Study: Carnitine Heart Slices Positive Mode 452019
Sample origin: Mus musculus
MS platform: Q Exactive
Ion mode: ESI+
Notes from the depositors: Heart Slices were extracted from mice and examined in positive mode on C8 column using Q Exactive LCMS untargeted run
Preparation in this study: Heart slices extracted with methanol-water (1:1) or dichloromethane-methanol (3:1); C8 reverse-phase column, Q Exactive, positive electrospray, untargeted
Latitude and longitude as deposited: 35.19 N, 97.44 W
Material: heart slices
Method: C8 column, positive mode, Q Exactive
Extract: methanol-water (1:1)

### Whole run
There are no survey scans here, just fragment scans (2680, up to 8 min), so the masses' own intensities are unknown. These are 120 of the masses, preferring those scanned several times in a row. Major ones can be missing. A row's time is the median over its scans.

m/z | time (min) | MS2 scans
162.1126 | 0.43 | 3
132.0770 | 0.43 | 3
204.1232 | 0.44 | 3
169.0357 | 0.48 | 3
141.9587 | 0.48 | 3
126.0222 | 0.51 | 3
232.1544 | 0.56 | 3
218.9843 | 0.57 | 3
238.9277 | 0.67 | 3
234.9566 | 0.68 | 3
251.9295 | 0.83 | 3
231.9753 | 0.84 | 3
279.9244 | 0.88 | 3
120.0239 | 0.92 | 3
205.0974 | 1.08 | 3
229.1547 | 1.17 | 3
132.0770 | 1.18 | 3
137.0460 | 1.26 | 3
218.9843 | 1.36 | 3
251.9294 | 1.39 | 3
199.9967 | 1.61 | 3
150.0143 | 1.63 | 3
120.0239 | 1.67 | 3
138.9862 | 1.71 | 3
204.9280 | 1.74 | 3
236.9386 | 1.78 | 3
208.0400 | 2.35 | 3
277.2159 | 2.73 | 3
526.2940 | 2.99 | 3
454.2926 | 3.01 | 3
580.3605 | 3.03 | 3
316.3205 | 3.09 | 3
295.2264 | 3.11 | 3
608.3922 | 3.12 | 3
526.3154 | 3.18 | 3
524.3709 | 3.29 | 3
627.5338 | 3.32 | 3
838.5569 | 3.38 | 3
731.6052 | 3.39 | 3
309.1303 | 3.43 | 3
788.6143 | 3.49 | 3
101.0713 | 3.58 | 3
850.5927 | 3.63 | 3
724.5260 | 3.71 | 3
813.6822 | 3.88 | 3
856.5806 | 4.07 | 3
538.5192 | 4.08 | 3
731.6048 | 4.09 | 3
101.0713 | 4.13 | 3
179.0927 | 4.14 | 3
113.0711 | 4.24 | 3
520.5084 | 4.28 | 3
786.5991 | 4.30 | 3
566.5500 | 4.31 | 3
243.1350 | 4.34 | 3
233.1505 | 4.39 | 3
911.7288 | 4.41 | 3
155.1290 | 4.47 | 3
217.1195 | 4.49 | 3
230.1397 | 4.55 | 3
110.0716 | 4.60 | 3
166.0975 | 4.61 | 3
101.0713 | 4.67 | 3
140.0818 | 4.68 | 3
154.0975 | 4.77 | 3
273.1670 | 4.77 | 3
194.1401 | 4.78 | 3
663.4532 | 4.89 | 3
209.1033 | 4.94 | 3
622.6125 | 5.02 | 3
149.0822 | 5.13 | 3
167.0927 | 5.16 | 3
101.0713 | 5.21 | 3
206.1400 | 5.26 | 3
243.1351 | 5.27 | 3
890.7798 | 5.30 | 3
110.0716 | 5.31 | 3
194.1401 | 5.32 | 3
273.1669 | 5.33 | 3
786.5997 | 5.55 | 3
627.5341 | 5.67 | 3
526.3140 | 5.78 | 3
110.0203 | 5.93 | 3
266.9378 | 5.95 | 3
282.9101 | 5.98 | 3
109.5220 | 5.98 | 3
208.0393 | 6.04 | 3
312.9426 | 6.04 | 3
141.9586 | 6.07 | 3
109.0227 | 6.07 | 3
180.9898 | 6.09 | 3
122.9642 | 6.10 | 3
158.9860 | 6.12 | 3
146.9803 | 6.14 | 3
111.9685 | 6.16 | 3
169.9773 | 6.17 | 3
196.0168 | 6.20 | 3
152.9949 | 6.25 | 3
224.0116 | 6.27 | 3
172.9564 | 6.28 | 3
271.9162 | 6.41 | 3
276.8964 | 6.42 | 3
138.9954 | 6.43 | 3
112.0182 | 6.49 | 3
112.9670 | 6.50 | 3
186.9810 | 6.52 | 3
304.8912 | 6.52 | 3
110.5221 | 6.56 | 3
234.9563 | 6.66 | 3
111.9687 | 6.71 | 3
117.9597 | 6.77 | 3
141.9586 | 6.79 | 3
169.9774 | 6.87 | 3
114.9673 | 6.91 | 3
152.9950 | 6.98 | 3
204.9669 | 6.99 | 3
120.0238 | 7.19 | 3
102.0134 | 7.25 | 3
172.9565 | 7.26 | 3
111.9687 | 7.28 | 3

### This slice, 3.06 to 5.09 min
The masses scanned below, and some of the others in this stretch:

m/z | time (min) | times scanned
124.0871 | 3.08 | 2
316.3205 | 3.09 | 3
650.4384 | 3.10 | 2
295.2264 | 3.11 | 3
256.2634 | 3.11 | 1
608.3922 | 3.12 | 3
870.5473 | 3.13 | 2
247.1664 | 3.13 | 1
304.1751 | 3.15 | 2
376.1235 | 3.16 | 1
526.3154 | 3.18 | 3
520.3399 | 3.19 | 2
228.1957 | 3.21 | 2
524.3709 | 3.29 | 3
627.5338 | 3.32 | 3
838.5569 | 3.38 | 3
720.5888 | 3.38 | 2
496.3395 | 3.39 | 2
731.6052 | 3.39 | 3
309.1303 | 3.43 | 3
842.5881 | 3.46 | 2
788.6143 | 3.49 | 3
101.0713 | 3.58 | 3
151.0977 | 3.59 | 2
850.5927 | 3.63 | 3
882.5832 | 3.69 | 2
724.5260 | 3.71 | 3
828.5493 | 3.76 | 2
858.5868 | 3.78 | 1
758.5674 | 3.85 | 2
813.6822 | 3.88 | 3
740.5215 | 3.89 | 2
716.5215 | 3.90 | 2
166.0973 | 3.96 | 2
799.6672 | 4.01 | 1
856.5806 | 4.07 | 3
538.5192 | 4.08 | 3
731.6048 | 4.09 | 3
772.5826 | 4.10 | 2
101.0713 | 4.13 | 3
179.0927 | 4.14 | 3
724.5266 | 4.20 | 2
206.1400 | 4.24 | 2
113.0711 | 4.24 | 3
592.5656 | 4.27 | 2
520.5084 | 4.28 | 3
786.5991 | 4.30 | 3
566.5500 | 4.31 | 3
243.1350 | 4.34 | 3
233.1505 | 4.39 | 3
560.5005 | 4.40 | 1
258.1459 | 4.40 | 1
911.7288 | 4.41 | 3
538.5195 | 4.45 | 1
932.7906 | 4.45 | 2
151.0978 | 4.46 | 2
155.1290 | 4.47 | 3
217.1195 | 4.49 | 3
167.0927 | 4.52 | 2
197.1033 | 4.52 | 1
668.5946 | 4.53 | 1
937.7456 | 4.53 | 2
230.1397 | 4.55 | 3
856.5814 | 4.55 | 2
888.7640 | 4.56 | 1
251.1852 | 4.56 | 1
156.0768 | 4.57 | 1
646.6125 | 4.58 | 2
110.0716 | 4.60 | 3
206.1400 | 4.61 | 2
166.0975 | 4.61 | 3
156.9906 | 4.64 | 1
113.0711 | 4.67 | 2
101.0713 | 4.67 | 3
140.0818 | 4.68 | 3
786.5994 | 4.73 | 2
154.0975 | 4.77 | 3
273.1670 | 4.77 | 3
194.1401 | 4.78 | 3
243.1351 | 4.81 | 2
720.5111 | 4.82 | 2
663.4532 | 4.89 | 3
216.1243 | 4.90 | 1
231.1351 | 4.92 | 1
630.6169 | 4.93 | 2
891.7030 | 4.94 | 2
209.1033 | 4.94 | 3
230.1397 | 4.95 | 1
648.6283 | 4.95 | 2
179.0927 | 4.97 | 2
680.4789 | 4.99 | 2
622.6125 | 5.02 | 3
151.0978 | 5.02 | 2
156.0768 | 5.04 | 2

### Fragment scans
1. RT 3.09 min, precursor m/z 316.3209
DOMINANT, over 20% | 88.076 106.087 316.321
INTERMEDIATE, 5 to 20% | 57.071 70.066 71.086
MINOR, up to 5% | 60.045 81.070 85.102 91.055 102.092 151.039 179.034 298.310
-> Composition C19H42NO2+; not identified further.
Peak formulas, by exact mass:
- 57.071 C4H9+
- 71.086 C5H11+
- 81.070 C6H9+
- 85.102 C6H13+
- 316.321 C19H42NO2+ (precursor)

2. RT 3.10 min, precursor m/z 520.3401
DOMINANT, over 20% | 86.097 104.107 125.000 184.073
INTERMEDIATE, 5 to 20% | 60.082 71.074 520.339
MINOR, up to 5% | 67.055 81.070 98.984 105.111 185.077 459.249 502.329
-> Fragments are those of a lysophosphatidylcholine. Mass fits LPC 18:2, C26H50NO7P, as [M+H]+.
Peak formulas, by exact mass:
- 60.082 C3H10N+
- 86.097 C5H12N+
- 104.107 C5H14NO+
- 125.000 C2H6O4P+
- 184.073 C5H15NO4P+
- 520.339 C26H51NO7P+ (precursor)

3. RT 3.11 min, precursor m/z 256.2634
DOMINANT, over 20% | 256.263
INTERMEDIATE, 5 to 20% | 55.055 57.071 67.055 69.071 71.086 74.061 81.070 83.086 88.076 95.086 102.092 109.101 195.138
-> Formula C16H33NO, ion [M+H]+. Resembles Palmitamide (CCCCCCCCCCCCCCCC(N)=O) but not peak for peak; possibly an isomer. Chain, branch and double-bond positions are not determined. Compound class: Lipids and lipid-like molecules > Fatty Acyls.
Peak formulas, by exact mass:
- 55.055 C4H7+
- 57.071 C4H9+
- 69.071 C5H9+
- 71.086 C5H11+
- 74.061 C3H8NO+
- 81.070 C6H9+
- 83.086 C6H11+
- 88.076 C4H10NO+
- 95.086 C7H11+
- 102.092 C5H12NO+
- 109.101 C8H13+
- 256.263 C16H34NO+ (precursor)

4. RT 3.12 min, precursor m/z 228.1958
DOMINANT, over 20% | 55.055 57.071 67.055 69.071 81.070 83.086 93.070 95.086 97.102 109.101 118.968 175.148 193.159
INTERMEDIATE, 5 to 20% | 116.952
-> Composition C13H26NO2+; not identified further.
Peak formulas, by exact mass:
- 55.055 C4H7+
- 57.071 C4H9+
- 67.055 C5H7+
- 69.071 C5H9+
- 81.070 C6H9+
- 83.086 C6H11+
- 93.070 C7H9+
- 95.086 C7H11+
- 97.102 C7H13+
- 109.101 C8H13+
- 175.148 C13H19+ (loss of 2 H2O + NH3)
- 193.159 C13H21O+ (loss of H2O + NH3)

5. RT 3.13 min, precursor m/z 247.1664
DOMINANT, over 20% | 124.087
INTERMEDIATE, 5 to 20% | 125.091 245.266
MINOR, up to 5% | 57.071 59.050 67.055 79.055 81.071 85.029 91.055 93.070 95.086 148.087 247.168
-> Composition C12H19N6+; not identified further.
Peak formulas, by exact mass:
- 57.071 C4H9+
- 124.087 C6H10N3+
- 148.087 C8H10N3+ (loss of C4H9N3)
- 247.168 C12H19N6+ (precursor)

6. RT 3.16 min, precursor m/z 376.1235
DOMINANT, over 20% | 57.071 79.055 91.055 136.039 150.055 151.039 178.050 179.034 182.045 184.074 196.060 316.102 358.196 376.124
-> Mass differences fit C6H12O6 to 196.060. By mass alone: 91.055 C7H7+, 79.055 C6H7+, 57.071 C4H9+.

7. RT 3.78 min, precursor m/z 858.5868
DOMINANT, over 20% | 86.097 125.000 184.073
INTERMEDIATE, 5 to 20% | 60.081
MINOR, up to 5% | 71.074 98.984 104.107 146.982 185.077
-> Best ion formula, uncertain: C46H85NO11P+. Likely class: Glycerophospholipids.
Peak formulas, by exact mass:
- 60.081 C3H10N+
- 86.097 C5H12N+
- 125.000 C2H6O4P+
- 184.073 C5H15NO4P+

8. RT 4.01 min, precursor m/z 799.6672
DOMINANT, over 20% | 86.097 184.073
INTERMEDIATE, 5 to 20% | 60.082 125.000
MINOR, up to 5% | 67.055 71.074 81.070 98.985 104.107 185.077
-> Lipid: SM 41:2;O2 (C46H91N2O6P, [M+H]+).
Peak formulas, by exact mass:
- 60.082 C3H10N+
- 86.097 C5H12N+
- 125.000 C2H6O4P+
- 184.073 C5H15NO4P+

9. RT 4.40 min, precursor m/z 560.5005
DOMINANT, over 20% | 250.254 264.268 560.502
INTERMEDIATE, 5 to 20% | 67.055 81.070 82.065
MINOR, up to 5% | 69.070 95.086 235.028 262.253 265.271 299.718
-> Likely the lipid Cer 34:1;O2 (C34H67NO3, [M+Na]+). This ion alone may not settle the call.
Peak formulas, by exact mass:
- 67.055 C5H7+
- 69.070 C5H9+
- 81.070 C6H9+
- 82.065 C5H8N+
- 95.086 C7H11+
- 250.254 C17H32N+
- 262.253 C18H32N+
- 264.268 C16H35NNa+
- 560.502 C34H67NNaO3+ (precursor)

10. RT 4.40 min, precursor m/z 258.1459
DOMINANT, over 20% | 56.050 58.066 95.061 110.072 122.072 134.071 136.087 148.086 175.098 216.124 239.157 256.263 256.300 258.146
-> Best ion formula, uncertain: C12H16N7+. This ion alone may not settle the call.
Peak formulas, by exact mass:
- 56.050 C3H6N+
- 58.066 C3H8N+
- 95.061 C5H7N2+
- 110.072 C5H8N3+
- 122.072 C6H8N3+
- 134.071 C7H8N3+
- 136.087 C7H10N3+
- 148.086 C8H10N3+
- 175.098 C9H11N4+ (loss of C3H5N3)
- 216.124 C11H14N5+ (loss of CH2N2)
- 258.146 C12H16N7+ (precursor)

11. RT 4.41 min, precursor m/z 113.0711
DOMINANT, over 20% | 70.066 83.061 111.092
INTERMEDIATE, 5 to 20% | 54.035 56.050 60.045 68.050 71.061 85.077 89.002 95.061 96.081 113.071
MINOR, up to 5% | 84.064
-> Ion C5H9N2O+, likely [M+H]+ of C5H8N2O; structure open.
Peak formulas, by exact mass:
- 54.035 C3H4N+ (loss of C2H5NO)
- 56.050 C3H6N+ (loss of C2H3NO)
- 60.045 C2H6NO+ (loss of C3H3N)
- 68.050 C4H6N+ (loss of CH3NO)
- 70.066 C4H8N+ (loss of HNCO)
- 71.061 C3H7N2+ (loss of C2H2O)
- 83.061 C4H7N2+ (loss of CH2O)
- 85.077 C4H9N2+ (loss of CO)
- 95.061 C5H7N2+ (loss of H2O)
- 113.071 C5H9N2O+ (precursor)
Chance of each structure for C5H8N2O [M+H]+:
- 2H-pyrimidin-1-ylmethanol, OCN1C=CC=NC1: 0.05
- 3-(2-oxoethylamino)propanenitrile, N#CCCNCC=O: 0.05
- not listed: 0.90

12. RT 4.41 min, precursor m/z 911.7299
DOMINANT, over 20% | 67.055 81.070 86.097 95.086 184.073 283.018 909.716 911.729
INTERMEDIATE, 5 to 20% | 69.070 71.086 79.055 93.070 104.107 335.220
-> By mass alone: 104.107 C5H14NO+, 95.086 C7H11+, 93.070 C7H9+, 86.097 C5H12N+, 81.070 C6H9+, 79.055 C6H7+, 71.086 C5H11+, 69.070 C5H9+, 67.055 C5H7+.

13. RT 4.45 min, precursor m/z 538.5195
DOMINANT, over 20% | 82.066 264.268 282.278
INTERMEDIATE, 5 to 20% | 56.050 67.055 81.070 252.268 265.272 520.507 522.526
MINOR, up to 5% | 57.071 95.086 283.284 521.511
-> Appears at about the same time as scan 9, and the two masses fit one molecule, C34H67NO3, as [M+Na]+ there and [M+H]+ here. Lipid: Cer 18:1;O2/16:0 (C34H67NO3, [M+H]+).
Peak formulas, by exact mass:
- 56.050 C3H6N+
- 57.071 C4H9+
- 67.055 C5H7+
- 81.070 C6H9+
- 82.066 C5H8N+
- 95.086 C7H11+
- 264.268 C18H34N+

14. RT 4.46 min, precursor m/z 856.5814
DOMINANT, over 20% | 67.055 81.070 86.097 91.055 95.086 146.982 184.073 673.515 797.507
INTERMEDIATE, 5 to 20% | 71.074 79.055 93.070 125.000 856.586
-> Ion C48H84NNaO8P+, likely [M+Na]+ of C48H84NO8P; structure open. Likely class: Glycerophospholipids.
Peak formulas, by exact mass:
- 67.055 C5H7+
- 79.055 C6H7+
- 81.070 C6H9+
- 86.097 C5H12N+
- 91.055 C7H7+
- 93.070 C7H9+
- 95.086 C7H11+
- 146.982 C2H5NaO4P+
- 856.586 C48H84NNaO8P+ (precursor)

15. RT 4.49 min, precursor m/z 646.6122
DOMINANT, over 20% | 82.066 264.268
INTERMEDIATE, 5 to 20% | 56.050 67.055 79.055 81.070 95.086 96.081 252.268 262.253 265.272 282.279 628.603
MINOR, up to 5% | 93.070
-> Cer 18:1;O2/24:2, C42H79NO3, [M+H]+; ceramide by its class-specific fragments.
Peak formulas, by exact mass:
- 56.050 C3H6N+
- 67.055 C5H7+
- 79.055 C6H7+
- 81.070 C6H9+
- 82.066 C5H8N+
- 93.070 C7H9+
- 95.086 C7H11+
- 96.081 C6H10N+
- 252.268 C17H34N+
- 264.268 C18H34N+
- 282.279 C18H36NO+
- 628.603 C42H78NO2+ (loss of H2O)

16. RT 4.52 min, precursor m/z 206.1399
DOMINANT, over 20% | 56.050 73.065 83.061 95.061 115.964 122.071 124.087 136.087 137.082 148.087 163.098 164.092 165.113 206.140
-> Composition C10H16N5+; not identified further. A better scan would help confirm this.
Peak formulas, by exact mass:
- 56.050 C3H6N+
- 83.061 C4H7N2+
- 95.061 C5H7N2+
- 122.071 C6H8N3+ (loss of C4H8N2)
- 124.087 C6H10N3+ (loss of C4H6N2)
- 136.087 C7H10N3+ (loss of C3H6N2)
- 137.082 C6H9N4+ (loss of C4H7N)
- 148.087 C8H10N3+ (loss of C2H6N2)
- 163.098 C8H11N4+ (loss of C2H5N)
- 165.113 C8H13N4+ (loss of C2H3N)
- 206.140 C10H16N5+ (precursor)

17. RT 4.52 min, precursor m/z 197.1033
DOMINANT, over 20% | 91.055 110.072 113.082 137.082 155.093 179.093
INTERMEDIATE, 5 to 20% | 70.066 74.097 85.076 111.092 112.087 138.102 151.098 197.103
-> Ion C8H13N4O2+, likely [M+H]+ of C8H12N4O2; structure open. A better scan would help confirm this.
Peak formulas, by exact mass:
- 70.066 C4H8N+
- 85.076 C4H9N2+
- 110.072 C5H8N3+ (loss of C3H5NO2)
- 111.092 C6H11N2+ (loss of C2H2N2O2)
- 112.087 C5H10N3+ (loss of C3H3NO2)
- 113.082 C4H9N4+ (loss of C4H4O2)
- 137.082 C6H9N4+ (loss of C2H4O2)
- 138.102 C7H12N3+ (loss of CHNO2)
- 151.098 C7H11N4+ (loss of CH2O2)
- 155.093 C6H11N4O+ (loss of C2H2O)
- 179.093 C8H11N4O+ (loss of H2O)
- 197.103 C8H13N4O2+ (precursor)

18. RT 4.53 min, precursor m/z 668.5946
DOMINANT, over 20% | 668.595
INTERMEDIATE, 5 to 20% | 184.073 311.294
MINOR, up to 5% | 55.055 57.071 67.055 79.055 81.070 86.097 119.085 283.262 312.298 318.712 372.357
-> Elutes with scan 15, and the two masses fit one molecule, C42H79NO3, as [M+H]+ there and [M+Na]+ here. Going by this scan only: By mass alone: 86.097 C5H12N+, 81.070 C6H9+, 79.055 C6H7+, 67.055 C5H7+, 57.071 C4H9+, 55.055 C4H7+.

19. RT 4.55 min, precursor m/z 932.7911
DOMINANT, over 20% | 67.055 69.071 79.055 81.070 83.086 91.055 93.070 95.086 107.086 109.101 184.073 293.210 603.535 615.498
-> By mass alone: 109.101 C8H13+, 107.086 C8H11+, 95.086 C7H11+, 93.070 C7H9+, 91.055 C7H7+, 83.086 C6H11+, 81.070 C6H9+, 79.055 C6H7+, 69.071 C5H9+, 67.055 C5H7+.

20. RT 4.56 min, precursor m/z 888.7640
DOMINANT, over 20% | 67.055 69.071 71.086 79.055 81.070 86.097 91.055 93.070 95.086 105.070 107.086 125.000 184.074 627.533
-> By mass alone: 107.086 C8H11+, 105.070 C8H9+, 95.086 C7H11+, 93.070 C7H9+, 91.055 C7H7+, 86.097 C5H12N+, 81.070 C6H9+, 79.055 C6H7+, 71.086 C5H11+, 69.071 C5H9+, 67.055 C5H7+.

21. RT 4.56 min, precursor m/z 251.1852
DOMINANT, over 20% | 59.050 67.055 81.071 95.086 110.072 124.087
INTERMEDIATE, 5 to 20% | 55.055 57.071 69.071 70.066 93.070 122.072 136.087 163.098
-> By mass alone: 136.087 C7H10N3+, 124.087 C6H10N3+, 110.072 C5H8N3+, 93.070 C7H9+, 81.071 C6H9+, 70.066 C4H8N+, 69.071 C5H9+, 67.055 C5H7+, 59.050 C3H7O+, 57.071 C4H9+, 55.055 C4H7+. Candidate ion formulas, none certain: C13H23N4O+, score 0.22.

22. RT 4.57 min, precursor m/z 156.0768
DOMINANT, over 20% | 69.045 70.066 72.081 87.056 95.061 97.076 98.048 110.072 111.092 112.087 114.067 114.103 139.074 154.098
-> Tentatively histidine, NC(Cc1c[nH]cn1)C(=O)O (C6H9N3O2, [M+H]+).
Peak formulas, by exact mass:
- 69.045 C3H5N2+ (loss of C3H5NO2)
- 70.066 C4H8N+ (loss of C2H2N2O2)
- 72.081 C4H10N+ (loss of C2N2O2)
- 87.056 C3H7N2O+ (loss of C3H3NO)
- 95.061 C5H7N2+ (loss of CH3NO2)
- 97.076 C5H9N2+ (loss of CHNO2)
- 110.072 C5H8N3+ (loss of CH2O2)
- 112.087 C5H10N3+ (loss of CO2)
- 114.067 C4H8N3O+ (loss of C2H2O)
- 139.074 C6H9N3O+•
Chance of each structure for C6H9N3O2 [M+H]+:
- histidine, NC(Cc1c[nH]cn1)C(=O)O: 0.59
- not listed: 0.41

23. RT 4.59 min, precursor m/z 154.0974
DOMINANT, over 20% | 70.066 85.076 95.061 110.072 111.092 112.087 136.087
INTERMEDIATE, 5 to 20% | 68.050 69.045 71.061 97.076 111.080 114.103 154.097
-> Tentatively N-Acetylhistamine, CC(=O)NCCc1c[nH]cn1 (C7H11N3O, [M+H]+).
Peak formulas, by exact mass:
- 68.050 C4H6N+ (loss of C3H6N2O)
- 69.045 C3H5N2+ (loss of C4H7NO)
- 70.066 C4H8N+ (loss of C3H4N2O)
- 71.061 C3H7N2+ (loss of C4H5NO)
- 85.076 C4H9N2+ (loss of C3H3NO)
- 95.061 C5H7N2+ (loss of C2H5NO)
- 97.076 C5H9N2+ (loss of C2H3NO)
- 110.072 C5H8N3+ (loss of C2H4O)
- 111.092 C6H11N2+ (loss of HNCO)
- 112.087 C5H10N3+ (loss of C2H2O)
- 136.087 C7H10N3+ (loss of H2O)
- 154.097 C7H12N3O+ (precursor)
Chance of each structure for C7H11N3O [M+H]+:
- N-Acetylhistamine, CC(=O)NCCc1c[nH]cn1: 0.59
- not listed: 0.41

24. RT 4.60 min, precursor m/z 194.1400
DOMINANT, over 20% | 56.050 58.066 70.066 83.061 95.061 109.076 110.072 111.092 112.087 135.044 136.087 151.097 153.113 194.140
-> Best ion formula, uncertain: C9H16N5+.
Peak formulas, by exact mass:
- 56.050 C3H6N+
- 58.066 C3H8N+
- 70.066 C4H8N+
- 83.061 C4H7N2+
- 95.061 C5H7N2+ (loss of C4H9N3)
- 109.076 C6H9N2+ (loss of C3H7N3)
- 110.072 C5H8N3+ (loss of C4H8N2)
- 111.092 C6H11N2+ (loss of C3H5N3)
- 112.087 C5H10N3+ (loss of C4H6N2)
- 136.087 C7H10N3+ (loss of C2H6N2)
- 153.113 C7H13N4+ (loss of C2H3N)
- 194.140 C9H16N5+ (precursor)

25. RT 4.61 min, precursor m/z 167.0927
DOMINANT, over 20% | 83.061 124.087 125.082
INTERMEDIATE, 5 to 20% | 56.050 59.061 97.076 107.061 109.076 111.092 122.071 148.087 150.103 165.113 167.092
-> Ion C7H11N4O+, likely [M+H]+ of C7H10N4O; structure open. Likely class: Organonitrogen compounds.
Peak formulas, by exact mass:
- 56.050 C3H6N+
- 59.061 C2H7N2+
- 83.061 C4H7N2+ (loss of C3H4N2O)
- 97.076 C5H9N2+ (loss of C2H2N2O)
- 107.061 C6H7N2+ (loss of CH4N2O)
- 109.076 C6H9N2+ (loss of CH2N2O)
- 111.092 C6H11N2+ (loss of CN2O)
- 122.071 C6H8N3+ (loss of CH3NO)
- 124.087 C6H10N3+ (loss of HNCO)
- 125.082 C5H9N4+ (loss of C2H2O)
- 167.092 C7H11N4O+ (precursor)
Chance of each structure for C7H10N4O [M+H]+:
- CC(=O)Nc1nc(C)nc(C)n1 (in silico): 0.06
- CC(=O)Nc1nnc(C)c(C)n1 (in silico): 0.05
- N-[6-(methylamino)pyrimidin-4-yl]acetamide, CNc1cc(NC(C)=O)ncn1: 0.04
- not listed: 0.85

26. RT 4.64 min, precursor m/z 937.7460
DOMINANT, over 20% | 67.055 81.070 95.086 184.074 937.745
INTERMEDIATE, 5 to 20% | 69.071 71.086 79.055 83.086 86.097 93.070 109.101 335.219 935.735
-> By mass alone: 109.101 C8H13+, 95.086 C7H11+, 93.070 C7H9+, 86.097 C5H12N+, 83.086 C6H11+, 81.070 C6H9+, 79.055 C6H7+, 71.086 C5H11+, 69.071 C5H9+, 67.055 C5H7+.

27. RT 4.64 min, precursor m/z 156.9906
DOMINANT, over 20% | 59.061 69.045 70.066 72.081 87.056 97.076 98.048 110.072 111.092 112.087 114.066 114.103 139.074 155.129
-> No annotation.

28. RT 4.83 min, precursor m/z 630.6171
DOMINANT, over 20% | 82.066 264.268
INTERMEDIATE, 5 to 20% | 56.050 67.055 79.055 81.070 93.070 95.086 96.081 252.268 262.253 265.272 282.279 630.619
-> Level 3: Cer 18:1;O2/24:1 | C42H81NO3 | [M+H-H2O]+.
Peak formulas, by exact mass:
- 56.050 C3H6N+
- 67.055 C5H7+
- 79.055 C6H7+
- 81.070 C6H9+
- 82.066 C5H8N+
- 93.070 C7H9+
- 95.086 C7H11+
- 96.081 C6H10N+
- 252.268 C17H34N+
- 262.253 C18H32N+
- 264.268 C18H34N+
- 630.619 C42H80NO2+ (precursor)

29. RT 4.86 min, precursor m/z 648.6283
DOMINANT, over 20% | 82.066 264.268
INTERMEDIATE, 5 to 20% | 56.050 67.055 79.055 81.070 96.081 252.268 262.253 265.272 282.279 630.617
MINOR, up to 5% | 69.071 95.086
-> Appears at about the same time as scan 28, and the two masses fit one molecule, C42H81NO3, as [M+H-H2O]+ there and [M+H]+ here. The fragments point to ceramide: Cer 18:1;O2/24:1, C42H81NO3, [M+H]+.
Peak formulas, by exact mass:
- 56.050 C3H6N+
- 67.055 C5H7+
- 69.071 C5H9+
- 79.055 C6H7+
- 81.070 C6H9+
- 82.066 C5H8N+
- 95.086 C7H11+
- 96.081 C6H10N+

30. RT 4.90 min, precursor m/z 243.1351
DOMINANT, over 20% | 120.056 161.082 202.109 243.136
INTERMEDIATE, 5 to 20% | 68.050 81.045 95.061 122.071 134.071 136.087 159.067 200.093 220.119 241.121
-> Composition C12H15N6+; not identified further. This ion alone may not settle the call.
Peak formulas, by exact mass:
- 68.050 C4H6N+
- 81.045 C4H5N2+
- 95.061 C5H7N2+
- 120.056 C6H6N3+
- 122.071 C6H8N3+
- 134.071 C7H8N3+
- 136.087 C7H10N3+
- 159.067 C8H7N4+ (loss of C4H8N2)
- 161.082 C8H9N4+ (loss of C4H6N2)
- 200.093 C10H10N5+ (loss of C2H5N)
- 202.109 C10H12N5+ (loss of C2H3N)
- 243.136 C12H15N6+ (precursor)

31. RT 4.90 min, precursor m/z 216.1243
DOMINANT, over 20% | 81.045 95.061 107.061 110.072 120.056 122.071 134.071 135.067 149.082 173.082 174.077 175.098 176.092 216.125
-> Composition C11H14N5+; not identified further. This ion alone may not settle the call.
Peak formulas, by exact mass:
- 81.045 C4H5N2+
- 95.061 C5H7N2+
- 107.061 C6H7N2+
- 110.072 C5H8N3+
- 120.056 C6H6N3+ (loss of C5H8N2)
- 122.071 C6H8N3+ (loss of C5H6N2)
- 134.071 C7H8N3+ (loss of C4H6N2)
- 135.067 C6H7N4+ (loss of C5H7N)
- 149.082 C7H9N4+ (loss of C4H5N)
- 173.082 C9H9N4+ (loss of C2H5N)
- 174.077 C8H8N5+ (loss of C3H6)
- 175.098 C9H11N4+ (loss of C2H3N)
- 216.125 C11H14N5+ (precursor)

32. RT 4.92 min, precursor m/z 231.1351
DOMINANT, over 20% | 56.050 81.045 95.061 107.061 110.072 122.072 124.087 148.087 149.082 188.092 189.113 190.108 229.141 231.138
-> Composition C11H15N6+; not identified further. This ion alone may not settle the call.
Peak formulas, by exact mass:
- 56.050 C3H6N+
- 81.045 C4H5N2+
- 95.061 C5H7N2+
- 107.061 C6H7N2+
- 110.072 C5H8N3+
- 122.072 C6H8N3+
- 124.087 C6H10N3+
- 148.087 C8H10N3+ (loss of C3H5N3)
- 149.082 C7H9N4+ (loss of C4H6N2)
- 189.113 C10H13N4+ (loss of CH2N2)
- 231.138 C11H15N6+ (precursor)

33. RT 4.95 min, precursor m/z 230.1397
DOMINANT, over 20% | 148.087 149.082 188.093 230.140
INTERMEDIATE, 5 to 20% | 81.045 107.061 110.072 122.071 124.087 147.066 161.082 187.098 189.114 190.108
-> Composition C12H16N5+; not identified further. This ion alone may not settle the call.
Peak formulas, by exact mass:
- 81.045 C4H5N2+
- 107.061 C6H7N2+
- 110.072 C5H8N3+
- 122.071 C6H8N3+
- 124.087 C6H10N3+
- 147.066 C7H7N4+ (loss of C5H9N)
- 148.087 C8H10N3+ (loss of C4H6N2)
- 149.082 C7H9N4+ (loss of C5H7N)
- 161.082 C8H9N4+ (loss of C4H7N)
- 187.098 C10H11N4+ (loss of C2H5N)
- 188.093 C9H10N5+ (loss of C3H6)
- 189.114 C10H13N4+ (loss of C2H3N)
- 230.140 C12H16N5+ (precursor)

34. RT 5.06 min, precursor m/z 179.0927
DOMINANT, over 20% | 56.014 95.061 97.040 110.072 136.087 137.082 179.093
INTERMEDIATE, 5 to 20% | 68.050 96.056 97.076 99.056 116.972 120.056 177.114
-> Best ion formula, uncertain: C8H11N4O+.
Peak formulas, by exact mass:
- 56.014 C2H2NO+
- 68.050 C4H6N+
- 95.061 C5H7N2+ (loss of C3H4N2O)
- 96.056 C4H6N3+ (loss of C4H5NO)
- 97.040 C4H5N2O+ (loss of C4H6N2)
- 97.076 C5H9N2+ (loss of C3H2N2O)
- 99.056 C4H7N2O+ (loss of C4H4N2)
- 110.072 C5H8N3+ (loss of C3H3NO)
- 120.056 C6H6N3+ (loss of C2H5NO)
- 136.087 C7H10N3+ (loss of HNCO)
- 137.082 C6H9N4+ (loss of C2H2O)
- 179.093 C8H11N4O+ (precursor)

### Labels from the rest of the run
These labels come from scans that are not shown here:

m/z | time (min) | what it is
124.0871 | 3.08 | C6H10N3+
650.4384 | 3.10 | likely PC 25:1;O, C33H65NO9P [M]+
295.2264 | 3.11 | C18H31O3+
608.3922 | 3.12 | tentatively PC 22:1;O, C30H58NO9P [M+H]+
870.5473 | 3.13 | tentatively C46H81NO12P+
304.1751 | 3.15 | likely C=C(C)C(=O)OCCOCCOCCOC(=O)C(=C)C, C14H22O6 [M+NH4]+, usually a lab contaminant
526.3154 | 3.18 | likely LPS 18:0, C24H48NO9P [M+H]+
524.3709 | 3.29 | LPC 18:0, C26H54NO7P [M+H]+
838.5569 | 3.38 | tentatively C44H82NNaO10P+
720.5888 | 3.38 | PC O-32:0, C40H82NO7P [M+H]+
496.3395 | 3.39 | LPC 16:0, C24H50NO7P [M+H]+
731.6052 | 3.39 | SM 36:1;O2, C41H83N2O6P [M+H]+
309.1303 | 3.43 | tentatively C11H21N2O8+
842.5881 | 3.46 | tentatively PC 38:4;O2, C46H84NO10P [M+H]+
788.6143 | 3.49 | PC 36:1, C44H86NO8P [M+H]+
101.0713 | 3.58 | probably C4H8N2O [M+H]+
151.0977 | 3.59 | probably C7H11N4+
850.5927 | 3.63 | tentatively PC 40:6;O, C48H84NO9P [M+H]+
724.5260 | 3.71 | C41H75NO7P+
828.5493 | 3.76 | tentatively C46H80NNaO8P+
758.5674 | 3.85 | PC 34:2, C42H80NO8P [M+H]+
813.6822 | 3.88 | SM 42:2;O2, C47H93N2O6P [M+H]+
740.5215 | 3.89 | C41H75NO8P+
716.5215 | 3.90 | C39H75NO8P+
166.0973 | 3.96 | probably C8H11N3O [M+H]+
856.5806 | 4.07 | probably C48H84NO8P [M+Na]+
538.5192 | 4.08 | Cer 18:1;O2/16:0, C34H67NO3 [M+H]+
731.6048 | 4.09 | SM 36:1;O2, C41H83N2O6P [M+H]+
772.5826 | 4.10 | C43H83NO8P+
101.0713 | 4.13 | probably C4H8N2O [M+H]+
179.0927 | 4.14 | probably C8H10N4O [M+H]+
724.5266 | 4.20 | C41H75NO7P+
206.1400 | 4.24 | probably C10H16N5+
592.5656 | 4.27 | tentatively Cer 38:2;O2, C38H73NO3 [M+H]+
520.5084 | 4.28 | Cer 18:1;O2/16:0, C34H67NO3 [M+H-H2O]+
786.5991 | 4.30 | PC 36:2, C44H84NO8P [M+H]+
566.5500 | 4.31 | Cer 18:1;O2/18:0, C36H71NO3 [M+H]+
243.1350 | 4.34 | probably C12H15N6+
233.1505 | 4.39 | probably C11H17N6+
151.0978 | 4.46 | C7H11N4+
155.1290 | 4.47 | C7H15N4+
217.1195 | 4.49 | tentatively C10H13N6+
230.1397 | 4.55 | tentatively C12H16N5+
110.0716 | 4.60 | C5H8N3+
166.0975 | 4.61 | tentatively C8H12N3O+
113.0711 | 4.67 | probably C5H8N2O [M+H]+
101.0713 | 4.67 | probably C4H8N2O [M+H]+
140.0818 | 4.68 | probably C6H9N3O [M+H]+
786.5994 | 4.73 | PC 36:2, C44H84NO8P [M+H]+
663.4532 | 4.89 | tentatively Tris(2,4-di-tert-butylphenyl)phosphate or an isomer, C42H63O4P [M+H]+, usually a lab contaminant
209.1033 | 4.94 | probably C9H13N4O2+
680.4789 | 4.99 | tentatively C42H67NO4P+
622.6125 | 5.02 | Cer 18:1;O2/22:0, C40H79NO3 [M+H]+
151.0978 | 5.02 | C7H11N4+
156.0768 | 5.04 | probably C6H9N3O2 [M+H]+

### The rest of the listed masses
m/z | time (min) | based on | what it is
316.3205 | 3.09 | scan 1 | C19H42NO2+
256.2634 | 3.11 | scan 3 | tentatively Palmitamide or an isomer, C16H33NO [M+H]+, usually a lab contaminant
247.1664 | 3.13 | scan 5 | C12H19N6+
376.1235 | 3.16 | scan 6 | no label
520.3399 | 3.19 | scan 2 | LPC 18:2, C26H50NO7P [M+H]+
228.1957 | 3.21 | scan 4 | C13H26NO2+
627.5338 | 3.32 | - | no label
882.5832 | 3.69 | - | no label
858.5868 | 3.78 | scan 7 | tentatively C46H85NO11P+
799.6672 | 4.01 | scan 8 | SM 41:2;O2, C46H91N2O6P [M+H]+
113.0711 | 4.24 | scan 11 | probably C5H8N2O [M+H]+
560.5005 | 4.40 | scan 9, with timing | probably [M+Na]+ of the molecule that gives 538.5195 (Cer 18:1;O2/16:0)
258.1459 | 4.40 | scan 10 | tentatively C12H16N7+
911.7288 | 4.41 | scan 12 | no label
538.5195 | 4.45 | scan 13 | Cer 18:1;O2/16:0, C34H67NO3 [M+H]+
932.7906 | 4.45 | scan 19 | no label
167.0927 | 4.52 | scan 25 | probably C7H10N4O [M+H]+
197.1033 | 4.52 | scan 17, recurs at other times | probably C8H12N4O2 [M+H]+ (perhaps background, or a peak's tail)
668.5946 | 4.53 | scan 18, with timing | probably [M+Na]+ of the molecule that gives 646.6125 (Cer 18:1;O2/24:2)
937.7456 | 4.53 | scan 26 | no label
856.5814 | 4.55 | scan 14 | probably C48H84NO8P [M+Na]+
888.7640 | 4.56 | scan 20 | no label
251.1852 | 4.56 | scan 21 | no label
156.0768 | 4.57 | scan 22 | tentatively histidine, C6H9N3O2 [M+H]+
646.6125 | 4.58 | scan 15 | Cer 18:1;O2/24:2, C42H79NO3 [M+H]+
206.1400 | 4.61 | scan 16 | probably C10H16N5+
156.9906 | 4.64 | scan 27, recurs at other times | no label (perhaps background, or a peak's tail)
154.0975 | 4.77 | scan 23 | tentatively N-Acetylhistamine, C7H11N3O [M+H]+
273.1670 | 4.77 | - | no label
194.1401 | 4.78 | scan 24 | tentatively C9H16N5+
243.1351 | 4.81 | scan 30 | probably C12H15N6+
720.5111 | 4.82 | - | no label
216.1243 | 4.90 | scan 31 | probably C11H14N5+
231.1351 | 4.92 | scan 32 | probably C11H15N6+
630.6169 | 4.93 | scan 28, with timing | probably [M+H-H2O]+ of the molecule that gives 648.6283 (Cer 18:1;O2/24:1)
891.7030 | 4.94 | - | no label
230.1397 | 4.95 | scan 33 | probably C12H16N5+
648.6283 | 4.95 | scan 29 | Cer 18:1;O2/24:1, C42H81NO3 [M+H]+
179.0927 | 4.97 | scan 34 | tentatively C8H11N4O+

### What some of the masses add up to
- At 4.45 min, 2 masses probably come from one molecule, Cer 18:1;O2/16:0 (C34H67NO3): 538.5195 [M+H]+ and 560.5005 [M+Na]+.
- At 4.58 min, 2 masses probably come from one molecule, Cer 18:1;O2/24:2 (C42H79NO3): 646.6125 [M+H]+ and 668.5946 [M+Na]+.
- At 4.95 min, 2 masses probably come from one molecule, Cer 18:1;O2/24:1 (C42H81NO3): 648.6283 [M+H]+ and 630.6169 [M+H-H2O]+.